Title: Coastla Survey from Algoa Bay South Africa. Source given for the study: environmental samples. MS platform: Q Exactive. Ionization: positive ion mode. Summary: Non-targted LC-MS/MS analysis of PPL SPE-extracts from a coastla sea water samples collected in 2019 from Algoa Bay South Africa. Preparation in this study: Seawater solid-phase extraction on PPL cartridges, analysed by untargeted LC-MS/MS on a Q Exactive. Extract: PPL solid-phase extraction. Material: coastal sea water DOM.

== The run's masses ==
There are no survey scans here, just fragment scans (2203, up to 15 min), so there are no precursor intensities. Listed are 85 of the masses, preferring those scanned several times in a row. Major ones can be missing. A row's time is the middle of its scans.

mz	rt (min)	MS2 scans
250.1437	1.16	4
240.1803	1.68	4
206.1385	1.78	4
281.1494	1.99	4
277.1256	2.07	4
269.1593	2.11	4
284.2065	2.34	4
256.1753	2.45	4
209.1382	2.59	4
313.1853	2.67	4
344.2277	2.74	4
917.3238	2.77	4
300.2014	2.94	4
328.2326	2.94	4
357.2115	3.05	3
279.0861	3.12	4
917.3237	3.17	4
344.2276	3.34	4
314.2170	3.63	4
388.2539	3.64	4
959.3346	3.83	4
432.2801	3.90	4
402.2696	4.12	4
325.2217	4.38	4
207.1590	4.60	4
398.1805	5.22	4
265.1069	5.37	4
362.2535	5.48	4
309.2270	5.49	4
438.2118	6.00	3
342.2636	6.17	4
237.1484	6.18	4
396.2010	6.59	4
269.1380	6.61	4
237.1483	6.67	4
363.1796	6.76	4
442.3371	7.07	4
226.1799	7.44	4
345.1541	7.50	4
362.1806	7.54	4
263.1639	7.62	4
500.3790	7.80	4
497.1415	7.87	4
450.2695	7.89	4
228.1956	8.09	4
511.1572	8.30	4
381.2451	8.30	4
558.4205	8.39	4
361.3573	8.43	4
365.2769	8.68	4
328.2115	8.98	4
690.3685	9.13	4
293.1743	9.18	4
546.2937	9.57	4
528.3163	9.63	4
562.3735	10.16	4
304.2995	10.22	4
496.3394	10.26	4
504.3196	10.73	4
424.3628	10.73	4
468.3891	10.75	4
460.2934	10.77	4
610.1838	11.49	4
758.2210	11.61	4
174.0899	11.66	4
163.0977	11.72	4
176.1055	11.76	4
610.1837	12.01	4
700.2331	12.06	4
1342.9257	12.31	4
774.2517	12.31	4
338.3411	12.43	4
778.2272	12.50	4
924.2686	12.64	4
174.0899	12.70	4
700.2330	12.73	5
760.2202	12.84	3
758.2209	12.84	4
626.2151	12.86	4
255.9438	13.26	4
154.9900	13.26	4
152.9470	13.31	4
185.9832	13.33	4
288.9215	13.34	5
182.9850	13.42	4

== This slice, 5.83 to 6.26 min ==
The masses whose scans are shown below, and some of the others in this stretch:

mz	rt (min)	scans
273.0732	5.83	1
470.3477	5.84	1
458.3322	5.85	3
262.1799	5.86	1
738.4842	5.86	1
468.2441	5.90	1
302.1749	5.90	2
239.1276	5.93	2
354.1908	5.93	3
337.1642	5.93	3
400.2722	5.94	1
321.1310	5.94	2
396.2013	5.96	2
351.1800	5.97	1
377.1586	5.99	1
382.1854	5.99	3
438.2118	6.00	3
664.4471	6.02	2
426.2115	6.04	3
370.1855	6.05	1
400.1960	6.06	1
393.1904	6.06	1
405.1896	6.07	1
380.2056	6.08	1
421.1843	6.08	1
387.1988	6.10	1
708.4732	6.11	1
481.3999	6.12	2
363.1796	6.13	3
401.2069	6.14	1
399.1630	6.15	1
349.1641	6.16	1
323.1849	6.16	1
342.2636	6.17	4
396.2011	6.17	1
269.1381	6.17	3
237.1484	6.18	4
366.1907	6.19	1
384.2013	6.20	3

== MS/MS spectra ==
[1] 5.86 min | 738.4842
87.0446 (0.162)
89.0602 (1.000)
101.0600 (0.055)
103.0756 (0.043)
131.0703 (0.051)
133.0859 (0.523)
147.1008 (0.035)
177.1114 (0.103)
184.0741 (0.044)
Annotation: Ion C33H72NO16+, likely [M+NH4]+ of C33H68O16; structure open. (p = 0.80). Class: Organooxygen compounds.
Chance of each structure for C33H68O16 [M+NH4]+: 20% CCCOCCOCCOCCOCCOCCOCCOCCOCCOCCOCCOCCOCCOCCOCCOCCO; 80% none of these
Peaks: 133.0859 C6H13O3+; 131.0703 C6H11O3+; 103.0756 C5H11O2+; 101.0600 C5H9O2+; 89.0602 C4H9O2+; 87.0446 C4H7O2+

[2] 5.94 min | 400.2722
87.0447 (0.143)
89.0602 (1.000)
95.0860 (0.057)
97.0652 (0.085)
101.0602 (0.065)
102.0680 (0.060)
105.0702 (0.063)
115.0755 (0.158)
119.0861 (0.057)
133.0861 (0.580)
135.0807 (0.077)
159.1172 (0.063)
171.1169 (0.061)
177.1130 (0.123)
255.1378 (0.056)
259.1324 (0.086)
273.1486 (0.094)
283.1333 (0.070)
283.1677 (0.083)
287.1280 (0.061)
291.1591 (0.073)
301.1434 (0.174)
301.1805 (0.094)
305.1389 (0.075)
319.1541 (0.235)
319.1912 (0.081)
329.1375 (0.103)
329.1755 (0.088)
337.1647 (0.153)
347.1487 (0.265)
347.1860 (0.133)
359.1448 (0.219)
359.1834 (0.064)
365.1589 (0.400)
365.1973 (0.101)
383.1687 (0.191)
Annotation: Low-mass fragments fit 171.1169 C13H15+, 159.1172 C12H15+, 135.0807 C9H11O+, 133.0861 C6H13O3+, 119.0861 C9H11+, 115.0755 C6H11O2+, 105.0702 C8H9+, 101.0602 C5H9O2+, 97.0652 C6H9O+, 95.0860 C7H11+, 89.0602 C4H9O2+, 87.0447 C4H7O2+. Commonly read as 133.0861 (polyethylene glycol unit), 89.0602 (polyethylene glycol unit), though other structures fit.

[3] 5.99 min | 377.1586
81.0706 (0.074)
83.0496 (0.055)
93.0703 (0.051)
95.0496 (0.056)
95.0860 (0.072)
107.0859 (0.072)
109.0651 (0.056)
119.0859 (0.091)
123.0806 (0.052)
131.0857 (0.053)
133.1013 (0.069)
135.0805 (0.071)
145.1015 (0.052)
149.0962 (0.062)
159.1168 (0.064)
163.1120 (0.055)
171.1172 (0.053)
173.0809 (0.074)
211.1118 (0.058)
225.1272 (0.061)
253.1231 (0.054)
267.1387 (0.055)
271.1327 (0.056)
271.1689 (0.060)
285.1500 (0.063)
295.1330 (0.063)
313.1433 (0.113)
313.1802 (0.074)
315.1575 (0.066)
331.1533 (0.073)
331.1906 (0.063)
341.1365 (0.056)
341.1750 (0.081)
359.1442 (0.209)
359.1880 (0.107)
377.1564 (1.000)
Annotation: Losses from the precursor: CH2O2 to 331.1533, CH2O2 + H2O to 313.1433. Low-mass fragments fit 171.1172 C13H15+, 163.1120 C11H15O+, 159.1168 C12H15+, 149.0962 C10H13O+, 145.1015 C11H13+, 135.0805 C9H11O+, 133.1013 C10H13+, 131.0857 C10H11+, 123.0806 C8H11O+, 119.0859 C9H11+, 109.0651 C7H9O+, 107.0859 C8H11+, 95.0860 C7H11+, 95.0496 C6H7O+, 93.0703 C7H9+, 83.0496 C5H7O+.

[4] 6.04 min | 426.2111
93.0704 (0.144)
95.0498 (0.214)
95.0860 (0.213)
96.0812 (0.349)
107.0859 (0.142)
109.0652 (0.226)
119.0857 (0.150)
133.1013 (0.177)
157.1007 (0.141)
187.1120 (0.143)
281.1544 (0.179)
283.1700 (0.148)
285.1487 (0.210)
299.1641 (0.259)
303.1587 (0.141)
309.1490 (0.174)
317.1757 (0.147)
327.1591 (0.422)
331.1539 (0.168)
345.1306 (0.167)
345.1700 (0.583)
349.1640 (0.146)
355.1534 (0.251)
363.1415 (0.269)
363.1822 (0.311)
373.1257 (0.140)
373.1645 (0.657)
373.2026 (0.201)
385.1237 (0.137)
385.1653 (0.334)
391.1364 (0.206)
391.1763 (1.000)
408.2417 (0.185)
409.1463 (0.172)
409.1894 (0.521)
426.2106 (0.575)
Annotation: Candidate ion formulas, none certain: C21H32NO8+, score 0.28. Losses from the precursor: H2O + NH3 to 391.1763. Low-mass fragments fit 133.1013 C10H13+, 119.0857 C9H11+, 109.0652 C7H9O+, 107.0859 C8H11+, 96.0812 C6H10N+, 95.0860 C7H11+, 95.0498 C6H7O+, 93.0704 C7H9+.

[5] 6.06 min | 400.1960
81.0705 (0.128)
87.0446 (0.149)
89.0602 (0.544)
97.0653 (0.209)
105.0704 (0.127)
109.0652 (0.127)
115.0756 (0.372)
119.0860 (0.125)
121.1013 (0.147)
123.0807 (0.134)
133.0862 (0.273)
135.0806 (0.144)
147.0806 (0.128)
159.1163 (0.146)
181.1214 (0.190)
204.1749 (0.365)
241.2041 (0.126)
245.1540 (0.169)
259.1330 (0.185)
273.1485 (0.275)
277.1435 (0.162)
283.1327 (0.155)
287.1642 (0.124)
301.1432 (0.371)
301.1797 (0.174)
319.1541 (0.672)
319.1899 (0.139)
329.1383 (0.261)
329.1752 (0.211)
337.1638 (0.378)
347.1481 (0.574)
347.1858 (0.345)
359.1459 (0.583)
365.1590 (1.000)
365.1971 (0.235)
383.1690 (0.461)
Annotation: Composition C19H30NO8+; not identified further. (p = 1.00).
Peaks: 329.1383 C19H21O5+; 319.1541 C18H23O5+; 301.1432 C18H21O4+; 287.1642 C18H23O3+; 283.1327 C18H19O3+; 277.1435 C16H21O4+; 273.1485 C17H21O3+; 259.1330 C16H19O3+; 245.1540 C16H21O2+; 204.1749 C14H22N+; 159.1163 C12H15+; 147.0806 C10H11O+; 135.0806 C9H11O+; 133.0862 C6H13O3+; 123.0807 C8H11O+; 121.1013 C9H13+; 119.0860 C9H11+; 115.0756 C6H11O2+; 109.0652 C7H9O+; 105.0704 C8H9+; 97.0653 C6H9O+; 89.0602 C4H9O2+; 87.0446 C4H7O2+; 81.0705 C6H9+

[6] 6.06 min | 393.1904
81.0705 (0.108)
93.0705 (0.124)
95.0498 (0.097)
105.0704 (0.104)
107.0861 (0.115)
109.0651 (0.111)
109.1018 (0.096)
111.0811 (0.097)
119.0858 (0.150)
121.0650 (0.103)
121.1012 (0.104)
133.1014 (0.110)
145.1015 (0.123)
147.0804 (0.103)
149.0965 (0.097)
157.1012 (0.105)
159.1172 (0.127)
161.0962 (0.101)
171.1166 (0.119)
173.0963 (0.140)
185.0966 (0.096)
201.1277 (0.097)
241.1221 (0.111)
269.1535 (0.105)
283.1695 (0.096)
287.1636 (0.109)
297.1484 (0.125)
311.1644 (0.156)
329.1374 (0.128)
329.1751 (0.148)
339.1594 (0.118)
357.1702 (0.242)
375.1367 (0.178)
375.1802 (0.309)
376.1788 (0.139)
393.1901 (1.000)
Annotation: Ion C21H29O7+, likely [M+H]+ of C21H28O7; structure open. (p = 0.84). Class: Prenol lipids.
Chance of each structure for C21H28O7 [M+H]+: 6% COC1=C(C)C2CC(=O)OC3C(O)C4C(C)CC(O)C(=O)C4(C)C(C1=O)C23C; 6% Picrasin G, COC1=C(C)C2(O)CC(=O)OC3CC4C(C)CC(O)C(=O)C4(C)C(C1=O)C32C; 3% Nothospondin, COC1=C(C)C2CC(=O)OC3CC4C(C)C(O)C(O)C(=O)C4(C)C(C1=O)C32C; 85% none of these
Peaks: 393.1901 precursor; 375.1802 C21H27O6+; 357.1702 C21H25O5+; 339.1594 C21H23O4+; 329.1751 C20H25O4+; 311.1644 C20H23O3+; 297.1484 C19H21O3+; 283.1695 C19H23O2+; 269.1535 C18H21O2+; 241.1221 C16H17O2+; 201.1277 C14H17O+; 185.0966 C13H13O+; 173.0963 C12H13O+; 171.1166 C13H15+; 161.0962 C11H13O+; 159.1172 C12H15+; 157.1012 C12H13+; 149.0965 C10H13O+; 147.0804 C10H11O+; 145.1015 C11H13+; 133.1014 C10H13+; 121.1012 C9H13+; 121.0650 C8H9O+; 119.0858 C9H11+; 111.0811 C7H11O+; 109.1018 C8H13+; 109.0651 C7H9O+; 107.0861 C8H11+; 105.0704 C8H9+; 95.0498 C6H7O+; 93.0705 C7H9+; 81.0705 C6H9+

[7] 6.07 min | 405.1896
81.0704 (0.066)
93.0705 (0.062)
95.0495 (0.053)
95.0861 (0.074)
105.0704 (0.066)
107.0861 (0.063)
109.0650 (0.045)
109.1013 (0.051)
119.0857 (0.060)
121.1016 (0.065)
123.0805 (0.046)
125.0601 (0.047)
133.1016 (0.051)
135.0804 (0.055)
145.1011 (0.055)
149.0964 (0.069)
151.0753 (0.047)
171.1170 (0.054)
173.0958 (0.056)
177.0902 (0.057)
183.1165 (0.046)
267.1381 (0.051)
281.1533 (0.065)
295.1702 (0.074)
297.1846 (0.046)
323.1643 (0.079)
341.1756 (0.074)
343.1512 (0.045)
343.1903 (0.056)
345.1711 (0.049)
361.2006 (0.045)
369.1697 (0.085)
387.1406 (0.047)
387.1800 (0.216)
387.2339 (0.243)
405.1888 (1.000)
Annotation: Losses from the precursor: H2O to 387.1800, 2 H2O to 369.1697, CO2 to 361.2006, CH2O2 + H2O to 341.1756. Low-mass fragments fit 171.1170 C13H15+, 149.0964 C10H13O+, 145.1011 C11H13+, 135.0804 C9H11O+, 133.1016 C10H13+, 125.0601 C7H9O2+, 123.0805 C8H11O+, 121.1016 C9H13+, 119.0857 C9H11+, 109.1013 C8H13+, 109.0650 C7H9O+, 107.0861 C8H11+, 105.0704 C8H9+, 95.0861 C7H11+, 95.0495 C6H7O+, 93.0705 C7H9+, 81.0704 C6H9+.

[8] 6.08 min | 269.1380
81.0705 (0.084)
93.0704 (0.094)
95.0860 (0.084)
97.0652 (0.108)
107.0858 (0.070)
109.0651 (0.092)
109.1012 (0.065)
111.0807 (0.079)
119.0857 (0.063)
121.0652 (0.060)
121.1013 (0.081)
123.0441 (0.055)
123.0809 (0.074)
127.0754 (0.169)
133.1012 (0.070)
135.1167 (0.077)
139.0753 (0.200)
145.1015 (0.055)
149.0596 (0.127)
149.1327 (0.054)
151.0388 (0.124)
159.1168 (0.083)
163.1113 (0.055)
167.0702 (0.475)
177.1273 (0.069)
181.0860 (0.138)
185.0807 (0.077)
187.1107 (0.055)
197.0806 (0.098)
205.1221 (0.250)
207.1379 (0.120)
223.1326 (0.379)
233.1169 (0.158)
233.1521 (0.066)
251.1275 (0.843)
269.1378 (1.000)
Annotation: Ion C14H21O5+, likely [M+H]+ of C14H20O5; structure open. (p = 0.86).
Peaks: 269.1378 precursor; 251.1275 C14H19O4+; 233.1169 C14H17O3+; 223.1326 C13H19O3+; 207.1379 C13H19O2+; 205.1221 C13H17O2+; 197.0806 C10H13O4+; 185.0807 C9H13O4+; 181.0860 C10H13O3+; 177.1273 C12H17O+; 167.0702 C9H11O3+; 163.1113 C11H15O+; 159.1168 C12H15+; 151.0388 C8H7O3+; 149.1327 C11H17+; 149.0596 C9H9O2+; 145.1015 C11H13+; 139.0753 C8H11O2+; 135.1167 C10H15+; 133.1012 C10H13+; 127.0754 C7H11O2+; 123.0809 C8H11O+; 123.0441 C7H7O2+; 121.1013 C9H13+; 121.0652 C8H9O+; 119.0857 C9H11+; 111.0807 C7H11O+; 109.1012 C8H13+; 109.0651 C7H9O+; 107.0858 C8H11+; 97.0652 C6H9O+; 95.0860 C7H11+; 93.0704 C7H9+; 81.0705 C6H9+

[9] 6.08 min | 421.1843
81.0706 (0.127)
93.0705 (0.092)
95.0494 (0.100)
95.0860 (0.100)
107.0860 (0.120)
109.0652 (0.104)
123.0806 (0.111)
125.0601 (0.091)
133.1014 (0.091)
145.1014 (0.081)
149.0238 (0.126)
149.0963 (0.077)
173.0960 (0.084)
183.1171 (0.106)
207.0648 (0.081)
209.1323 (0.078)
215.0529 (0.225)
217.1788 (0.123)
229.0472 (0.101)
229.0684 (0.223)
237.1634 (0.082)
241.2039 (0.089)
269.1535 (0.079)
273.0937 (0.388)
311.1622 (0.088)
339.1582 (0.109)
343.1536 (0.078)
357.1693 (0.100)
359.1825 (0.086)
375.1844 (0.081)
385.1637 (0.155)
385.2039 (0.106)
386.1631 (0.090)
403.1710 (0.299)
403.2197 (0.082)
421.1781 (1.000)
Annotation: Losses from the precursor: 2 H2O to 385.1637, CH2O2 + H2O to 357.1693. Low-mass fragments fit 173.0960 C12H13O+, 149.0963 C10H13O+, 145.1014 C11H13+, 133.1014 C10H13+, 125.0601 C7H9O2+, 123.0806 C8H11O+, 109.0652 C7H9O+, 107.0860 C8H11+, 95.0860 C7H11+, 95.0494 C6H7O+, 93.0705 C7H9+.

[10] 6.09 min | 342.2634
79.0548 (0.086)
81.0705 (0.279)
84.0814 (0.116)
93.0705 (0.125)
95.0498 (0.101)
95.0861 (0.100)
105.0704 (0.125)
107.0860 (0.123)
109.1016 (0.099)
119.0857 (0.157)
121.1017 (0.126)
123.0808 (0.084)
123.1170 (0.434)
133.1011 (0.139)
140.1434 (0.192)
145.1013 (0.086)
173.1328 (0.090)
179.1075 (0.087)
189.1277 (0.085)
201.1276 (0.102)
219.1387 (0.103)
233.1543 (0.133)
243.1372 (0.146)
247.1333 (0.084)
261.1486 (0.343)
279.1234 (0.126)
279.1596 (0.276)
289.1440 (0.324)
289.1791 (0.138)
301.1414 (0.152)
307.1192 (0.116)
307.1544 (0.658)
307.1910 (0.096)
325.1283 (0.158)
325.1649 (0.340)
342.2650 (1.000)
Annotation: Tentative composition C19H36NO4+.

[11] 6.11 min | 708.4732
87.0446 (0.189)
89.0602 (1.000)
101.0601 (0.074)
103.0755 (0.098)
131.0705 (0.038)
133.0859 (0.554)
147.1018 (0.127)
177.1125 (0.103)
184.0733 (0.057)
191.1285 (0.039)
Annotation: Ion C32H70NO15+, likely [M+NH4]+ of C32H66O15; structure open. (p = 0.84).
Peaks: 177.1125 C8H17O4+; 147.1018 C7H15O3+; 133.0859 C6H13O3+; 103.0755 C5H11O2+; 101.0601 C5H9O2+; 89.0602 C4H9O2+; 87.0446 C4H7O2+

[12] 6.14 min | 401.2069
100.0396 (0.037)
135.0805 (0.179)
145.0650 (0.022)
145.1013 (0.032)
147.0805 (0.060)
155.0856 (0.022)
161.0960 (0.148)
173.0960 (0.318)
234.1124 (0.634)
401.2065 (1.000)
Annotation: Ion C22H29N2O5+, likely [M+H]+ of C22H28N2O5; structure open. (p = 0.87).
Chance of each structure for C22H28N2O5 [M+H]+: 20% CC(Cc1ccc(OCC2CNC(=O)O2)cc1)NCC(O)COc1ccccc1 (in silico); 80% none of these
Peaks: 401.2065 precursor; 234.1124 C13H16NO3+; 173.0960 C12H13O+; 161.0960 C11H13O+; 147.0805 C10H11O+; 145.1013 C11H13+; 135.0805 C9H11O+; 100.0396 C4H6NO2+

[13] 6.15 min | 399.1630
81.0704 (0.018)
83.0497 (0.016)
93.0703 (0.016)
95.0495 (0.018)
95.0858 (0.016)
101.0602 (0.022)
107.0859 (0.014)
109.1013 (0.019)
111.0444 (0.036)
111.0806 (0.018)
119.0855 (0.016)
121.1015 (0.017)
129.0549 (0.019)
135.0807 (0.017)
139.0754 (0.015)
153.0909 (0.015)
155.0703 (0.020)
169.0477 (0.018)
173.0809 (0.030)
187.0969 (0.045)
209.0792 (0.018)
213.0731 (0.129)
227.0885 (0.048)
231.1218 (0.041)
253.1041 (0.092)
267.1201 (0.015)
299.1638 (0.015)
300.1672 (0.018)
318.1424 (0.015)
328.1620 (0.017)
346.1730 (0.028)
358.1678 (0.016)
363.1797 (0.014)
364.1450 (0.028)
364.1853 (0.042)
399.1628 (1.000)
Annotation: Low-mass fragments fit 155.0703 C8H11O3+, 135.0807 C9H11O+, 129.0549 C6H9O3+, 121.1015 C9H13+, 119.0855 C9H11+, 111.0806 C7H11O+, 111.0444 C6H7O2+, 109.1013 C8H13+, 107.0859 C8H11+, 101.0602 C5H9O2+, 95.0858 C7H11+, 95.0495 C6H7O+, 93.0703 C7H9+, 83.0497 C5H7O+, 81.0704 C6H9+.

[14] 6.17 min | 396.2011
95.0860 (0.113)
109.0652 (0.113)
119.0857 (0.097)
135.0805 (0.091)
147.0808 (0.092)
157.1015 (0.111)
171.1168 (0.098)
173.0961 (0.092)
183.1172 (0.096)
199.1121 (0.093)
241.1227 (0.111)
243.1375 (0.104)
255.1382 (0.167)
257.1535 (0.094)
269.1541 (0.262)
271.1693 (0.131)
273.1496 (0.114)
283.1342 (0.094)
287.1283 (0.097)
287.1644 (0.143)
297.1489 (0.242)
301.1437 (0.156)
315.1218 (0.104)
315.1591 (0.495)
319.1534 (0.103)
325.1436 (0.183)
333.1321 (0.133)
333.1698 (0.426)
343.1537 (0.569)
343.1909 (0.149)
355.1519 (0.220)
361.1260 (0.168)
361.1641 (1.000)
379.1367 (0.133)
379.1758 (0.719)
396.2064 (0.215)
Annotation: Ion C20H30NO7+, likely [M+NH4]+ of C20H26O7; structure open. (p = 0.96).
Peaks: 396.2064 precursor; 379.1758 C20H27O7+; 343.1537 C20H23O5+; 333.1698 C19H25O5+; 325.1436 C20H21O4+; 315.1591 C19H23O4+; 301.1437 C18H21O4+; 297.1489 C19H21O3+; 287.1644 C18H23O3+; 287.1283 C17H19O4+; 283.1342 C18H19O3+; 273.1496 C17H21O3+; 271.1693 C18H23O2+; 269.1541 C18H21O2+; 257.1535 C17H21O2+; 255.1382 C17H19O2+; 243.1375 C16H19O2+; 199.1121 C14H15O+; 183.1172 C14H15+; 173.0961 C12H13O+; 171.1168 C13H15+; 157.1015 C12H13+; 147.0808 C10H11O+; 135.0805 C9H11O+; 119.0857 C9H11+; 109.0652 C7H9O+; 95.0860 C7H11+

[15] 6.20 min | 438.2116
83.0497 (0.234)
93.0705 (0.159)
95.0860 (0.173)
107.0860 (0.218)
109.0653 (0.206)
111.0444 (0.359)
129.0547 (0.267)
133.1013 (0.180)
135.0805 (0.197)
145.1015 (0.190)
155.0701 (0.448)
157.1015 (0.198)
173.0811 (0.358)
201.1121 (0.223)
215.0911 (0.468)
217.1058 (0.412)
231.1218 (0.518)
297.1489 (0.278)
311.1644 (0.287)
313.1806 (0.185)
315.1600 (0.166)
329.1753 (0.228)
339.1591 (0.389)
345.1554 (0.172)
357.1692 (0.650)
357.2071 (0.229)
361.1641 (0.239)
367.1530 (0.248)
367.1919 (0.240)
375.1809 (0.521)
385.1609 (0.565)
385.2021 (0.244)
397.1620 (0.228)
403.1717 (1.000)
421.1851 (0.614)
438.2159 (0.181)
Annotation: Ion C22H32NO8+, likely [M+NH4]+ of C22H28O8; structure open. (p = 0.73).
Chance of each structure for C22H28O8 [M+NH4]+: 9% Castaneiolide, CCCCCC1CC2=C(C(=O)OC2=O)C(O)C(O)(CCCC)CC2=C1C(=O)OC2=O; 6% CC1CC12C(=O)C1=C(C(=O)C2O)C2(C)CCCC(C)(CC(=O)O)C2C(O)C1OC=O; 85% none of these
Peaks: 438.2159 precursor; 375.1809 C21H27O6+; 345.1554 C16H25O8+; 339.1591 C21H23O4+; 329.1753 C20H25O4+; 315.1600 C19H23O4+; 313.1806 C20H25O3+; 311.1644 C20H23O3+; 297.1489 C19H21O3+; 215.0911 C10H15O5+; 201.1121 C10H17O4+; 173.0811 C8H13O4+; 157.1015 C12H13+; 155.0701 C8H11O3+; 145.1015 C11H13+; 135.0805 C9H11O+; 133.1013 C10H13+; 129.0547 C6H9O3+; 111.0444 C6H7O2+; 109.0653 C7H9O+; 107.0860 C8H11+; 95.0860 C7H11+; 93.0705 C7H9+; 83.0497 C5H7O+

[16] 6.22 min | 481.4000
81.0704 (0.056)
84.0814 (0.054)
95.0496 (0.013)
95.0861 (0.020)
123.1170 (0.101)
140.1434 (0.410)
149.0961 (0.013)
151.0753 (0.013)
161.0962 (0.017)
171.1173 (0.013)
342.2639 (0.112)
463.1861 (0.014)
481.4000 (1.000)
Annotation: [M+H]+ of C28H52N2O4, probably Bis(2,2,6,6-tetramethyl-4-piperidyl)sebacate, CC1(C)CC(OC(=O)CCCCCCCCC(=O)OC2CC(C)(C)NC(C)(C)C2)CC(C)(C)N1. (p = 0.77).
Chance of each structure for C28H52N2O4 [M+H]+: 77% Bis(2,2,6,6-tetramethyl-4-piperidyl)sebacate, CC1(C)CC(OC(=O)CCCCCCCCC(=O)OC2CC(C)(C)NC(C)(C)C2)CC(C)(C)N1; 23% none of these
Peaks: 481.4000 precursor; 342.2639 C19H36NO4+ (piece *OC(=O)CCCCCCCCC(=O)OC1CC(C)(C)NC(C)(C)C1); 161.0962 C11H13O+; 140.1434 C9H18N+ (piece *C1CC(C)(C)NC(C)(C)C1); 123.1170 C9H15+; 95.0861 C7H11+; 84.0814 C5H10N+ tetrahydropyridinium (piperidine type); 81.0704 C6H9+

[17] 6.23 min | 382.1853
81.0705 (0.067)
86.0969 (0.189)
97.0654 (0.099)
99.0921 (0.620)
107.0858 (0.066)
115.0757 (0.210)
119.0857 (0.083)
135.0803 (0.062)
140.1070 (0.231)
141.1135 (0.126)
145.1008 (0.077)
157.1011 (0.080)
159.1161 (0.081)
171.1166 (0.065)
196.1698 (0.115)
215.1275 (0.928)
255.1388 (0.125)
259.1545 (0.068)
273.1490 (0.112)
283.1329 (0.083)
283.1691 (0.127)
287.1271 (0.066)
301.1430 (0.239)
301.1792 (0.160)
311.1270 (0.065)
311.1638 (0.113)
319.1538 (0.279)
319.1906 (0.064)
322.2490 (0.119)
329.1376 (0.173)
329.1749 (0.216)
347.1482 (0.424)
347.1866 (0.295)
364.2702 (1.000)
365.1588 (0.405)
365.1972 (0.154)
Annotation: Composition C19H28NO7+; not identified further.

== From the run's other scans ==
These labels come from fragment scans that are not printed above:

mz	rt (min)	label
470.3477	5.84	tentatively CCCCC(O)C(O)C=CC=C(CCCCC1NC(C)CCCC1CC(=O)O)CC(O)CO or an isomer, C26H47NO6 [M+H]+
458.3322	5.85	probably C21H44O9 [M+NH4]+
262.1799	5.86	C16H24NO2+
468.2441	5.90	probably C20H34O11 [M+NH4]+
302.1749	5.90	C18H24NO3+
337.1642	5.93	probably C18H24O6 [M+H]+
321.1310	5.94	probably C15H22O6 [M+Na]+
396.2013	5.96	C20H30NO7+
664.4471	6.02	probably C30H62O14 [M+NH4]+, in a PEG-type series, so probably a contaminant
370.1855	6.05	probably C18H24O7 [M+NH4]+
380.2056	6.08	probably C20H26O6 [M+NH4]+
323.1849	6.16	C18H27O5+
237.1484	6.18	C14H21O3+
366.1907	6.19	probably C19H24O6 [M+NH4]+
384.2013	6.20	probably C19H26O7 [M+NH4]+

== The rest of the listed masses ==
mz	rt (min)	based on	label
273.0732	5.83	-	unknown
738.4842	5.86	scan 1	probably C33H68O16 [M+NH4]+, in a PEG-type series, so probably a contaminant
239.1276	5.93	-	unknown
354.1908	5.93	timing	probably [M+NH4]+ of the molecule that gives 337.1642 (C18H24O6)
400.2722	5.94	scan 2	unknown
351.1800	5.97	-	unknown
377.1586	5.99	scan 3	unknown
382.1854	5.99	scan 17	probably C19H28NO7+
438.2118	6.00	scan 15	probably C22H28O8 [M+NH4]+
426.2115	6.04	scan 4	unknown
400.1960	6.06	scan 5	C19H30NO8+
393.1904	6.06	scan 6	probably C21H28O7 [M+H]+
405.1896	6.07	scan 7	unknown
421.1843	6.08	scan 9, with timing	probably [M+H]+ of the molecule that gives 438.2118 (C22H28O8)
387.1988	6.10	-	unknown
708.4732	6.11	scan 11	probably C32H66O15 [M+NH4]+, in a PEG-type series, so probably a contaminant
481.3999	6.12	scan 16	likely Bis(2,2,6,6-tetramethyl-4-piperidyl)sebacate, C28H52N2O4 [M+H]+, usually a lab contaminant
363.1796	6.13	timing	probably [M+H]+ of the molecule that gives 380.2056 (C20H26O6)
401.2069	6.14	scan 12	probably C22H28N2O5 [M+H]+
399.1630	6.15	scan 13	unknown
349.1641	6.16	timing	probably [M+H-H2O]+ of the molecule that gives 384.2013 (C19H26O7)
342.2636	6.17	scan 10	tentatively C19H36NO4+
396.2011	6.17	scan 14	probably C20H26O7 [M+NH4]+
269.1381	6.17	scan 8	probably C14H20O5 [M+H]+

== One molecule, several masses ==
- At 5.93 min, 2 masses probably come from one molecule, C18H24O6: 337.1642 [M+H]+ and 354.1908 [M+NH4]+.
- At 6.00 min, 2 masses probably come from one molecule, C22H28O8: 438.2118 [M+NH4]+ and 421.1843 [M+H]+.
- At 6.08 min, 2 masses probably come from one molecule, C20H26O6: 380.2056 [M+NH4]+ and 363.1796 [M+H]+.
- At 6.20 min, 2 masses probably come from one molecule, C19H26O7: 384.2013 [M+NH4]+ and 349.1641 [M+H-H2O]+.